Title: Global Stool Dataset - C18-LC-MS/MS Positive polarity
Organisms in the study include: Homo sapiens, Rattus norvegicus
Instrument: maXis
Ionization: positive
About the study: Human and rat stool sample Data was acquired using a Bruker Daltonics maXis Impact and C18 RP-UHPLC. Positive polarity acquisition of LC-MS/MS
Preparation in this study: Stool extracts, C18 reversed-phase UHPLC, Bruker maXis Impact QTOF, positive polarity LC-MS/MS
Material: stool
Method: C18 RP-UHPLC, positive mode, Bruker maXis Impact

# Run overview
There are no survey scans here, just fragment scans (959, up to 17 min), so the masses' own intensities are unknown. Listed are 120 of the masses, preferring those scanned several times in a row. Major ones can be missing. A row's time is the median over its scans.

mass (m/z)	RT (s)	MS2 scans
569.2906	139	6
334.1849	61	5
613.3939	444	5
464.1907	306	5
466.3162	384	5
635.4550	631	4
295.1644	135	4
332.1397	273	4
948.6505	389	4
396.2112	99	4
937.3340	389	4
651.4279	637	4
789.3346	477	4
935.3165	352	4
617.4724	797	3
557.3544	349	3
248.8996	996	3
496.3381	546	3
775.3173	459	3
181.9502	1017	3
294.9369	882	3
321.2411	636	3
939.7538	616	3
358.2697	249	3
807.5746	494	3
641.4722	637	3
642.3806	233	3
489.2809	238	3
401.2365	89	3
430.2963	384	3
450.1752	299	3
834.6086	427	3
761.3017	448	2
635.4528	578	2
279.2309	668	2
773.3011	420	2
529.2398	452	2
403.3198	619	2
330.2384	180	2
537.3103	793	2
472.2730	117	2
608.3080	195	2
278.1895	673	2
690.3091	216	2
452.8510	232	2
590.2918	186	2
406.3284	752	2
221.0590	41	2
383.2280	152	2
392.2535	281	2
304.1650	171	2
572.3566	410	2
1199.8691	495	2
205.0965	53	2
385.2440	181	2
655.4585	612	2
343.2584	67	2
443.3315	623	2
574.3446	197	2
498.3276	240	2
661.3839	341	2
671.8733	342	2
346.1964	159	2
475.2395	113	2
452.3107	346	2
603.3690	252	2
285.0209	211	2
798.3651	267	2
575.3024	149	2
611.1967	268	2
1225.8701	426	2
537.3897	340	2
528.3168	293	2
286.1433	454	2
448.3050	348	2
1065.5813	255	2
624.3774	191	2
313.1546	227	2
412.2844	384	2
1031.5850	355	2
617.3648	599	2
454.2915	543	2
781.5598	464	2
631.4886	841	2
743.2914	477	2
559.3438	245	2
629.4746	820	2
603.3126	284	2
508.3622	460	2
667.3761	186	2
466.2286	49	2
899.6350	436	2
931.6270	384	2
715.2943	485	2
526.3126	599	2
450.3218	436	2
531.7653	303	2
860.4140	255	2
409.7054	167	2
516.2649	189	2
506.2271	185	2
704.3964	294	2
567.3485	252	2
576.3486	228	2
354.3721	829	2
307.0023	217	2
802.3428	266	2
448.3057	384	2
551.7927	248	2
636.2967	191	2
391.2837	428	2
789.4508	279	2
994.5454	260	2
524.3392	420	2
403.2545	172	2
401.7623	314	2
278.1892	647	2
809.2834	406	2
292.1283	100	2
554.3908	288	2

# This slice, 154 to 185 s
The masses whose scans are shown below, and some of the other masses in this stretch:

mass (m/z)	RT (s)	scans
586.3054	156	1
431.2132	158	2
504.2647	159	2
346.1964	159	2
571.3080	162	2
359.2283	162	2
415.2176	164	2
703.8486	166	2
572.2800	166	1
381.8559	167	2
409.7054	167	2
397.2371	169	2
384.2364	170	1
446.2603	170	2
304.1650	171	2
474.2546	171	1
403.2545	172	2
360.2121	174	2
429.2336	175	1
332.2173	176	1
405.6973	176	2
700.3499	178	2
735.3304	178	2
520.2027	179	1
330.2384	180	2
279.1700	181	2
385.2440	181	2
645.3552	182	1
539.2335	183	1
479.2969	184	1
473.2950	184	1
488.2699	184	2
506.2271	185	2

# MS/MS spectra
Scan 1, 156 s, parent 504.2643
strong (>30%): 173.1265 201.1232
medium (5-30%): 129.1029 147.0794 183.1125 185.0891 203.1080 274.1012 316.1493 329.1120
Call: Tentative composition C21H38N5O9+. This scan alone may not settle the call. (p = 0.75).
Peak assignments:
  129.1029 C6H13N2O+
  147.0794 C10H11O+
  183.1125 C9H15N2O2+
  185.0891 C6H11N5O2+•
  201.1232 C9H17N2O3+
  274.1012 C10H16N3O6+
  316.1493 C13H22N3O6+
  329.1120 C14H19NO8+•

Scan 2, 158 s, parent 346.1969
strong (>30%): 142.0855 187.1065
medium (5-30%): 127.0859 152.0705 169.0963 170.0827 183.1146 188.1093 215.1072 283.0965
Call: Likely formula C15H27N3O6 ([M+H]+, ion C15H28N3O6+). (p = 0.94). Likely class: Polypeptides.
Chance of each structure for C15H27N3O6 [M+H]+:
  17% Asp-Val-Leu, CC(C)CC(NC(=O)C(NC(=O)C(N)CC(=O)O)C(C)C)C(=O)O
  8% Asp-Val-Ile, CCC(C)C(NC(=O)C(NC(=O)C(N)CC(=O)O)C(C)C)C(=O)O
  75% something else
Peak assignments:
  127.0859 C6H11N2O+
  142.0855 C7H12NO2+
  152.0705 C8H10NO2+
  169.0963 C8H13N2O2+
  170.0827 C11H10N2+•
  187.1065 C8H15N2O3+
  215.1072 C14H15O2+

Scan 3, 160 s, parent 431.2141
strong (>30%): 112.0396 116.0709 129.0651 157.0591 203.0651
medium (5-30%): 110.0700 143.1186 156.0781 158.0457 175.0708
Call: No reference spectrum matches. No formula scored well. By mass alone: 143.1186 C7H15N2O+, 129.0651 C5H9N2O2+, 116.0709 C5H10NO2+, 112.0396 C5H6NO2+.

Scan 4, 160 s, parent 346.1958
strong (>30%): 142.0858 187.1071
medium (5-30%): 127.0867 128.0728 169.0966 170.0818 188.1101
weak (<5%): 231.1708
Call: [M+H]+ of C15H27N3O6; a weak lead is Asp-Val-Leu, CC(C)CC(NC(=O)C(NC(=O)C(N)CC(=O)O)C(C)C)C(=O)O or something close to it. (p = 0.50). Likely class: Polypeptides.
Chance of each structure for C15H27N3O6 [M+H]+:
  17% Asp-Val-Leu, CC(C)CC(NC(=O)C(NC(=O)C(N)CC(=O)O)C(C)C)C(=O)O
  8% Asp-Val-Ile, CCC(C)C(NC(=O)C(NC(=O)C(N)CC(=O)O)C(C)C)C(=O)O
  75% something else
Peak assignments:
  127.0867 C6H11N2O+
  142.0858 C7H12NO2+
  169.0966 C8H13N2O2+
  170.0818 C8H12NO3+
  187.1071 C8H15N2O3+
  231.1708 C11H23N2O3+

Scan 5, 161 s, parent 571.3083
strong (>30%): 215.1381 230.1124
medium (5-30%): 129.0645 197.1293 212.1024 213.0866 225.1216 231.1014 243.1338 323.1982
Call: Likely formula C25H42N6O9 ([M+H]+, ion C25H43N6O9+). (p = 0.91). Likely class: Polypeptides.
Chance of each structure for C25H42N6O9 [M+H]+:
  49% CCC(C)C(NC(=O)C(N)CCC(=O)O)C(=O)NC(C(=O)N1CCCC1C(=O)NC(CC(N)=O)C(=O)O)C(C)C
  51% something else
Peak assignments:
  197.1293 C10H17N2O2+
  212.1024 C9H14N3O3+
  215.1381 C10H19N2O3+
  230.1124 C9H16N3O4+
  231.1014 C14H15O3+

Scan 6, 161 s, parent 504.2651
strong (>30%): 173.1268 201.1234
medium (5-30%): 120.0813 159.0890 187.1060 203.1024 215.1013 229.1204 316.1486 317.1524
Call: Tentative composition C21H38N5O9+. This scan alone may not settle the call. (p = 0.54).
Peak assignments:
  120.0813 C8H10N+
  201.1234 C9H17N2O3+
  203.1024 C8H15N2O4+
  215.1013 C9H15N2O4+
  316.1486 C13H22N3O6+

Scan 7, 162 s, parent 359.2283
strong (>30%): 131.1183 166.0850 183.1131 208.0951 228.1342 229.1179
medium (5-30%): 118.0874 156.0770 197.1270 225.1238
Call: Tentative composition C16H31N4O5+. (p = 0.54).
Chance of each structure for C16H30N4O5 [M+H]+:
  5% CCCC(=O)NC(CCCNC(=O)O)C(=O)NC(CC(C)C)C(N)=O
  4% CC(C)CC(N)C(=O)NC(=O)CCC(N)C(=O)NC(C(=O)O)C(C)C (in silico)
  4% Val-Gln-Leu, CC(C)CC(NC(=O)C(CCC(N)=O)NC(=O)C(N)C(C)C)C(=O)O
  3% Val-Gln-Ile, CCC(C)C(NC(=O)C(CCC(N)=O)NC(=O)C(N)C(C)C)C(=O)O
  84% something else
Peak assignments:
  131.1183 C6H15N2O+
  156.0770 C6H10N3O2+
  166.0850 C9H12NO2+
  183.1131 C9H15N2O2+
  197.1270 C10H17N2O2+
  225.1238 C11H17N2O3+
  228.1342 C10H18N3O3+
  229.1179 C10H17N2O4+

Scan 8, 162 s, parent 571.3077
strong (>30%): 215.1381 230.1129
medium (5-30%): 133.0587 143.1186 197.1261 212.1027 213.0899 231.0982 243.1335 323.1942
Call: Likely formula C25H42N6O9 ([M+H]+, ion C25H43N6O9+). (p = 0.92). Likely class: Polypeptides. This scan alone may not settle the call.
Chance of each structure for C25H42N6O9 [M+H]+:
  44% CCC(C)C(NC(=O)C(N)CCC(=O)O)C(=O)NC(C(=O)N1CCCC1C(=O)NC(CC(N)=O)C(=O)O)C(C)C
  56% something else
Peak assignments:
  143.1186 C7H15N2O+
  212.1027 C9H14N3O3+
  213.0899 C14H13O2+
  215.1381 C10H19N2O3+
  230.1129 C9H16N3O4+

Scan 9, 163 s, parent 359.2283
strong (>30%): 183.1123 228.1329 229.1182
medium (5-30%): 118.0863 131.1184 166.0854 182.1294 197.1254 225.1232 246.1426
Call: Likely formula C16H30N4O5 ([M+H]+, ion C16H31N4O5+). (p = 0.75).
Chance of each structure for C16H30N4O5 [M+H]+:
  10% Leu-Asn-Ile, CCC(C)C(NC(=O)C(CC(N)=O)NC(=O)C(N)CC(C)C)C(=O)O
  5% Ile-Gln-Val, CCC(C)C(N)C(=O)NC(CCC(N)=O)C(=O)NC(C(=O)O)C(C)C
  4% Ile-Asn-Leu, CCC(C)C(N)C(=O)NC(CC(N)=O)C(=O)NC(CC(C)C)C(=O)O
  4% Leu-Gln-Val, CC(C)CC(N)C(=O)NC(CCC(N)=O)C(=O)NC(C(=O)O)C(C)C
  77% something else
Peak assignments:
  118.0863 C5H12NO2+
  131.1184 C6H15N2O+
  166.0854 C9H12NO2+
  183.1123 C9H15N2O2+
  225.1232 C11H17N2O3+
  228.1329 C10H18N3O3+
  229.1182 C10H17N2O4+
  246.1426 C10H20N3O4+

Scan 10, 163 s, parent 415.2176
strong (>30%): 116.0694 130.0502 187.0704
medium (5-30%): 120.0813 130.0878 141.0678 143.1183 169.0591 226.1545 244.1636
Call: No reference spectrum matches. No formula scored well. By mass alone: 143.1183 C7H15N2O+, 130.0502 C5H8NO3+, 120.0813 C8H10N+, 116.0694 C5H10NO2+.

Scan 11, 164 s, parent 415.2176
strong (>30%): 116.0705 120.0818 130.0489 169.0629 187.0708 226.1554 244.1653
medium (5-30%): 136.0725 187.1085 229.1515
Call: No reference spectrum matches. No formula scored well. By mass alone: 130.0489 C5H8NO3+, 116.0705 C5H10NO2+.

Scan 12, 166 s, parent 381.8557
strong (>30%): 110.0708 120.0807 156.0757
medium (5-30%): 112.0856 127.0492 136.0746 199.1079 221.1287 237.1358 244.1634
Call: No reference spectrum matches. No formula scored well. By mass alone: 120.0807 C8H10N+.

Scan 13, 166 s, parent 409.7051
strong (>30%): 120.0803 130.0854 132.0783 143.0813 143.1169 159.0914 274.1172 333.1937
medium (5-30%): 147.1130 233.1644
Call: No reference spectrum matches. No formula scored well. By mass alone: 120.0803 C8H10N+.

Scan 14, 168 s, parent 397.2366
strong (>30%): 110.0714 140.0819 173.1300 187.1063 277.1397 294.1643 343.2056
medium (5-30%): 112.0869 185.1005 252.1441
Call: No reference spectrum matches. No formula scored well. Precursor loses 3 H2O to 343.2056.

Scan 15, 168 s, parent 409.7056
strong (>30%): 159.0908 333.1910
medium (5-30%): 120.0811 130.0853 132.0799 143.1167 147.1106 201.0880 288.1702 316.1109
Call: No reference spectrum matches. No formula scored well. By mass alone: 159.0908 C10H11N2+, 132.0799 C9H10N+, 120.0811 C8H10N+.

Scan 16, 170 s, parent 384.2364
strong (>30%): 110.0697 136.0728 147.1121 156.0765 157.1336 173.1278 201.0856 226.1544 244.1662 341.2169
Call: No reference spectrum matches. No formula scored well. By mass alone: 157.1336 C8H17N2O+, 147.1121 C6H15N2O2+.

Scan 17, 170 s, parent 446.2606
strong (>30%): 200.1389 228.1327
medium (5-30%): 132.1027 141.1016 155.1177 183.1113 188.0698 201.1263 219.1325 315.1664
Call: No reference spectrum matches. No formula scored well. By mass alone: 132.1027 C6H14NO2+.

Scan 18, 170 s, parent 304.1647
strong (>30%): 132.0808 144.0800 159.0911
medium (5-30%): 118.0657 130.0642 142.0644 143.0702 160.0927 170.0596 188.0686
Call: Likely tryptophylvaline, CC(C)C(NC(=O)C(N)Cc1c[nH]c2ccccc12)C(=O)O or a close isomer (C16H21N3O3, [M+H]+). (p = 0.71). Likely class: Carboxylic acids and derivatives.
Peak assignments:
  118.0657 C8H8N+
  130.0642 C9H8N+
  132.0808 C9H10N+
  142.0644 C10H8N+
  144.0800 C10H10N+
  159.0911 C10H11N2+
  170.0596 C11H8NO+

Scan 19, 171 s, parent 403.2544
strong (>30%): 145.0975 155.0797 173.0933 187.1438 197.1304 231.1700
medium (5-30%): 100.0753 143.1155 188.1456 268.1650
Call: Tentative composition C18H35N4O6+. (p = 0.52).
Peak assignments:
  100.0753 C5H10NO+
  145.0975 C6H13N2O2+
  173.0933 C10H11N3+•
  187.1438 C9H19N2O2+
  231.1700 C11H23N2O3+
  268.1650 C13H22N3O3+

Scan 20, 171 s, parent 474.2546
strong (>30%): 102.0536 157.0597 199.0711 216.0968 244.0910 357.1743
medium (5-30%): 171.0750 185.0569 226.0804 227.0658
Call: Tentative composition C20H36N5O8+. (p = 0.52).
Peak assignments:
  157.0597 C6H9N2O3+
  185.0569 C10H7N3O+•
  199.0711 C8H11N2O4+
  216.0968 C8H14N3O4+
  226.0804 C9H12N3O4+
  227.0658 C9H11N2O5+
  244.0910 C9H14N3O5+
  357.1743 C15H25N4O6+

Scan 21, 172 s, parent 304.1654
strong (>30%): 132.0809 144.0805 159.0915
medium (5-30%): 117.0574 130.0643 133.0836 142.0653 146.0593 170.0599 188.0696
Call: Likely tryptophylvaline, CC(C)C(NC(=O)C(N)Cc1c[nH]c2ccccc12)C(=O)O or a close isomer (C16H21N3O3, [M+H]+). (p = 0.71). Likely class: Carboxylic acids and derivatives.
Peak assignments:
  130.0643 C9H8N+
  132.0809 C9H10N+
  142.0653 C10H8N+
  144.0805 C10H10N+
  146.0593 C9H8NO+
  159.0915 C10H11N2+
  170.0599 C11H8NO+
  188.0696 C11H10NO2+

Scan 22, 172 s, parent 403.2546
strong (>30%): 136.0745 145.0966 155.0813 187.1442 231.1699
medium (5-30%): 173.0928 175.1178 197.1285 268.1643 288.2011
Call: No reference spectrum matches. No formula scored well. By mass alone: 145.0966 C6H13N2O2+.

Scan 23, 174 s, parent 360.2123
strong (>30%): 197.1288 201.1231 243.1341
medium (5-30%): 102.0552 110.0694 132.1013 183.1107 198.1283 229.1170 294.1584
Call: Tentative composition C16H30N3O6+. (p = 0.81).
Chance of each structure for C16H29N3O6 [M+H]+:
  8% Val-Glu-Ile, CCC(C)C(NC(=O)C(CCC(=O)O)NC(=O)C(N)C(C)C)C(=O)O
  7% Val-Glu-Leu, CC(C)CC(NC(=O)C(CCC(=O)O)NC(=O)C(N)C(C)C)C(=O)O
  7% Leu-Glu-Val, CC(C)CC(N)C(=O)NC(CCC(=O)O)C(=O)NC(C(=O)O)C(C)C
  5% CCCC(N)C(=O)NC(CCC(=O)O)C(=O)NC(C(=O)O)C(C)CC (in silico)
  73% something else
Peak assignments:
  102.0552 C4H8NO2+
  132.1013 C6H14NO2+
  197.1288 C10H17N2O2+
  198.1283 C14H16N+
  201.1231 C9H17N2O3+
  229.1170 C10H17N2O4+
  243.1341 C11H19N2O4+
  294.1584 C15H22N2O4+•

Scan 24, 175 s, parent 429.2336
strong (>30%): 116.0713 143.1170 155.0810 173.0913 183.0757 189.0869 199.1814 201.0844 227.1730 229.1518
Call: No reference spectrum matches. No formula scored well. By mass alone: 116.0713 C5H10NO2+.

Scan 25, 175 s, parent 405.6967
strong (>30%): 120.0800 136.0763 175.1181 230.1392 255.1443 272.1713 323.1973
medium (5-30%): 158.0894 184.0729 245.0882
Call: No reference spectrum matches. No formula scored well. By mass alone: 136.0763 C8H10NO+, 120.0800 C8H10N+.

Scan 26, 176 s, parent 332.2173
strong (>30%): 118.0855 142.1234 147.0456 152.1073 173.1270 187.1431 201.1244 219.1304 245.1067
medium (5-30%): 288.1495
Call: Tentative composition C15H30N3O5+. Some main peaks are unassigned, so the spectrum may be mixed.

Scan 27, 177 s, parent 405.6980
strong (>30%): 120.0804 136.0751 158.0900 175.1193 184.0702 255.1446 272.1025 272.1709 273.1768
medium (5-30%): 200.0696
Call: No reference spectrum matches. No formula scored well. By mass alone: 120.0804 C8H10N+.

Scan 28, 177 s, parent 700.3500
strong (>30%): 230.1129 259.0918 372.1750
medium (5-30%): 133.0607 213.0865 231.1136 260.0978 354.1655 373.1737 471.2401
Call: [M+H]+ of C30H49N7O12; a weak lead is CCC(C)C(NC(=O)C(CCC(=O)O)NC(=O)C(N)CCC(=O)O)C(=O)NC(C(=O)N1CCCC1C(=O)NC(CC(N)=O)C(=O)O)C(C)C or something close to it. (p = 0.52).
Chance of each structure for C30H49N7O12 [M+H]+:
  33% CCC(C)C(NC(=O)C(CCC(=O)O)NC(=O)C(N)CCC(=O)O)C(=O)NC(C(=O)N1CCCC1C(=O)NC(CC(N)=O)C(=O)O)C(C)C
  67% something else
Peak assignments:
  133.0607 C4H9N2O3+

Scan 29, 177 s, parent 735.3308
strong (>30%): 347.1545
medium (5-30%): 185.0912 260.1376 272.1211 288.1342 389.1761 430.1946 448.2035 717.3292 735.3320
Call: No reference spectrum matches. No formula scored well.

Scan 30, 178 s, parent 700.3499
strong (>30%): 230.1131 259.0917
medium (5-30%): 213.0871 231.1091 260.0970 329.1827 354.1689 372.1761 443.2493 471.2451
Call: [M+H]+ of C30H49N7O12; a weak lead is CCC(C)C(NC(=O)C(CCC(=O)O)NC(=O)C(N)CCC(=O)O)C(=O)NC(C(=O)N1CCCC1C(=O)NC(CC(N)=O)C(=O)O)C(C)C or something close to it. (p = 0.52).
Chance of each structure for C30H49N7O12 [M+H]+:
  33% CCC(C)C(NC(=O)C(CCC(=O)O)NC(=O)C(N)CCC(=O)O)C(=O)NC(C(=O)N1CCCC1C(=O)NC(CC(N)=O)C(=O)O)C(C)C
  67% something else
Peak assignments:
  231.1091 C8H15N4O4+

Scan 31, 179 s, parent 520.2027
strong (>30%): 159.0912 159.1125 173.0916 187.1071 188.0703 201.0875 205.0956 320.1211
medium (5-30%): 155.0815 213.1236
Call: Tentative composition C23H30N5O9+. (p = 0.56).
Chance of each structure for C23H29N5O9 [M+H]+:
  6% CC(N)C(=O)NC(CCC(=O)O)C(=O)NC(CC(=O)O)C(=O)NC(Cc1c[nH]c2ccccc12)C(=O)O (in silico)
  4% CC(NC(=O)C(N)CCC(=O)O)C(=O)NC(CC(=O)O)C(=O)NC(Cc1c[nH]c2ccccc12)C(=O)O (in silico)
  90% something else
Peak assignments:
  155.0815 C7H11N2O2+
  159.0912 C10H11N2+
  159.1125 C7H15N2O2+
  173.0916 C7H13N2O3+
  187.1071 C8H15N2O3+
  188.0703 C11H10NO2+
  201.0875 C8H13N2O4+
  205.0956 C11H13N2O2+
  213.1236 C10H17N2O3+

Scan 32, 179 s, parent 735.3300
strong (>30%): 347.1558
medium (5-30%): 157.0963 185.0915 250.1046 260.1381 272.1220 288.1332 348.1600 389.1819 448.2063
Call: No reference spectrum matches. No formula scored well.

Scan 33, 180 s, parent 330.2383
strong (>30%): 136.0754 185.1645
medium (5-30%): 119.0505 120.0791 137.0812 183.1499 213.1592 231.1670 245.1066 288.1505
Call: Likely formula C16H31N3O4 ([M+H]+, ion C16H32N3O4+). This scan alone may not settle the call. (p = 0.73).
Chance of each structure for C16H31N3O4 [M+H]+:
  29% Val-Val-Ile, CCC(C)C(NC(=O)C(NC(=O)C(N)C(C)C)C(C)C)C(=O)O
  4% COC(=O)C(NC(=O)C(NC(=O)C(N)C(C)C)C(C)C)C(C)C
  67% something else
Peak assignments:
  136.0754 C8H10NO+
  183.1499 C10H19N2O+
  185.1645 C10H21N2O+
  213.1592 C11H21N2O2+

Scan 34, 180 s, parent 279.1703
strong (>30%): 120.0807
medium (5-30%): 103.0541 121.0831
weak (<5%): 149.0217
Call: [M+H]+ of C15H22N2O3; a weak lead is 2-[[(2S)-2-amino-3-phenylpropanoyl]amino]hexanoic acid, CCCCC(NC(=O)C(N)Cc1ccccc1)C(=O)O or something close to it. (p = 0.52). Likely class: Carboxylic acids and derivatives.
Peak assignments:
  103.0541 C8H7+
  120.0807 C8H10N+

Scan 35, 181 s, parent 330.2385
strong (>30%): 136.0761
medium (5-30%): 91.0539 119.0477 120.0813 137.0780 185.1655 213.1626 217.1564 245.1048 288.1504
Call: Likely formula C16H31N3O4 ([M+H]+, ion C16H32N3O4+). This scan alone may not settle the call. (p = 0.89).
Chance of each structure for C16H31N3O4 [M+H]+:
  20% Leu-Val-Val, CC(C)CC(N)C(=O)NC(C(=O)NC(C(=O)O)C(C)C)C(C)C
  12% Ile-Val-Val, CCC(C)C(N)C(=O)NC(C(=O)NC(C(=O)O)C(C)C)C(C)C
  6% Val-Ile-Val, CCC(C)C(NC(=O)C(N)C(C)C)C(=O)NC(C(=O)O)C(C)C
  4% Val-Leu-Val, CC(C)CC(NC(=O)C(N)C(C)C)C(=O)NC(C(=O)O)C(C)C
  58% something else
Peak assignments:
  91.0539 C7H7+
  119.0477 C6H5N3+•
  120.0813 C8H10N+
  136.0761 C8H10NO+
  185.1655 C10H21N2O+

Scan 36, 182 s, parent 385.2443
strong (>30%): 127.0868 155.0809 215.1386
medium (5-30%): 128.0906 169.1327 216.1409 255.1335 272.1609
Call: Likely formula C18H32N4O5 ([M+H]+, ion C18H33N4O5+). (p = 0.95). Likely class: Polypeptides.
Chance of each structure for C18H32N4O5 [M+H]+:
  11% CCC(C)C(N)C(=O)NCC(=O)N1CCCC1C(=O)NC(C(=O)O)C(C)C (in silico)
  11% CC(C)CC(N)C(=O)NCC(=O)N1CCCC1C(=O)NC(C(=O)O)C(C)C (in silico)
  78% something else
Peak assignments:
  127.0868 C6H11N2O+
  155.0809 C7H11N2O2+
  169.1327 C9H17N2O+
  215.1386 C10H19N2O3+
  255.1335 C12H19N2O4+
  272.1609 C12H22N3O4+

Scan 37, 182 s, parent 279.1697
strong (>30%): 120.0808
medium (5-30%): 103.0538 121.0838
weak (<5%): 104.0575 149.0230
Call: [M+H]+ of C15H22N2O3; a weak lead is 2-[[(2S)-2-amino-3-phenylpropanoyl]amino]hexanoic acid, CCCCC(NC(=O)C(N)Cc1ccccc1)C(=O)O or something close to it. (p = 0.52). Likely class: Carboxylic acids and derivatives.
Peak assignments:
  103.0538 C8H7+
  120.0808 C8H10N+
  149.0230 C8H5O3+

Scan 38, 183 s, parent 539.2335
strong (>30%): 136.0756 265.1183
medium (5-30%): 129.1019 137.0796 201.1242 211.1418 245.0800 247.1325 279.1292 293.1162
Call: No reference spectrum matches. No formula scored well.

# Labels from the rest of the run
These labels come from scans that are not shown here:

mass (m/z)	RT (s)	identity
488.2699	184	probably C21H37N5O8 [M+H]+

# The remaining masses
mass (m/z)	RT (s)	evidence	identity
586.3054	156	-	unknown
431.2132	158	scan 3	unknown
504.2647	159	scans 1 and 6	tentatively C21H38N5O9+
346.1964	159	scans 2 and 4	tentatively Asp-Val-Leu or an isomer, C15H27N3O6 [M+H]+
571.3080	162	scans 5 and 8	probably C25H42N6O9 [M+H]+
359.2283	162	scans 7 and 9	probably C16H30N4O5 [M+H]+
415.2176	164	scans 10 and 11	unknown
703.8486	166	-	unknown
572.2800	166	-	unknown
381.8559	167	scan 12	unknown
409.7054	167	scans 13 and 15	unknown
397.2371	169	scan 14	unknown
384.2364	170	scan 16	unknown
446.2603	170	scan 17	unknown
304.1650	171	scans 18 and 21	likely tryptophylvaline or an isomer, C16H21N3O3 [M+H]+
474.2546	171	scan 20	tentatively C20H36N5O8+
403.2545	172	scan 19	tentatively C18H35N4O6+
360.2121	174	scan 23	tentatively C16H30N3O6+
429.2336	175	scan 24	unknown
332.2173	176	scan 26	tentatively C15H30N3O5+ (the spectrum may be mixed)
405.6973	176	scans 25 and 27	unknown
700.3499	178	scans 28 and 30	tentatively CCC(C)C(NC(=O)C(CCC(=O)O)NC(=O)C(N)CCC(=O)O)C(=O)NC(C(=O)N1CCCC1C(=O)NC(CC(N)=O)C(=O)O)C(C)C or an isomer, C30H49N7O12 [M+H]+
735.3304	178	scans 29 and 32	unknown
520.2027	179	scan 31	tentatively C23H30N5O9+
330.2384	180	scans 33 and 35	probably C16H31N3O4 [M+H]+
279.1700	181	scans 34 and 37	tentatively 2-[[(2S)-2-amino-3-phenylpropanoyl]amino]hexanoic acid or an isomer, C15H22N2O3 [M+H]+
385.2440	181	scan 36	probably C18H32N4O5 [M+H]+
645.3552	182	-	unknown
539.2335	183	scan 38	unknown
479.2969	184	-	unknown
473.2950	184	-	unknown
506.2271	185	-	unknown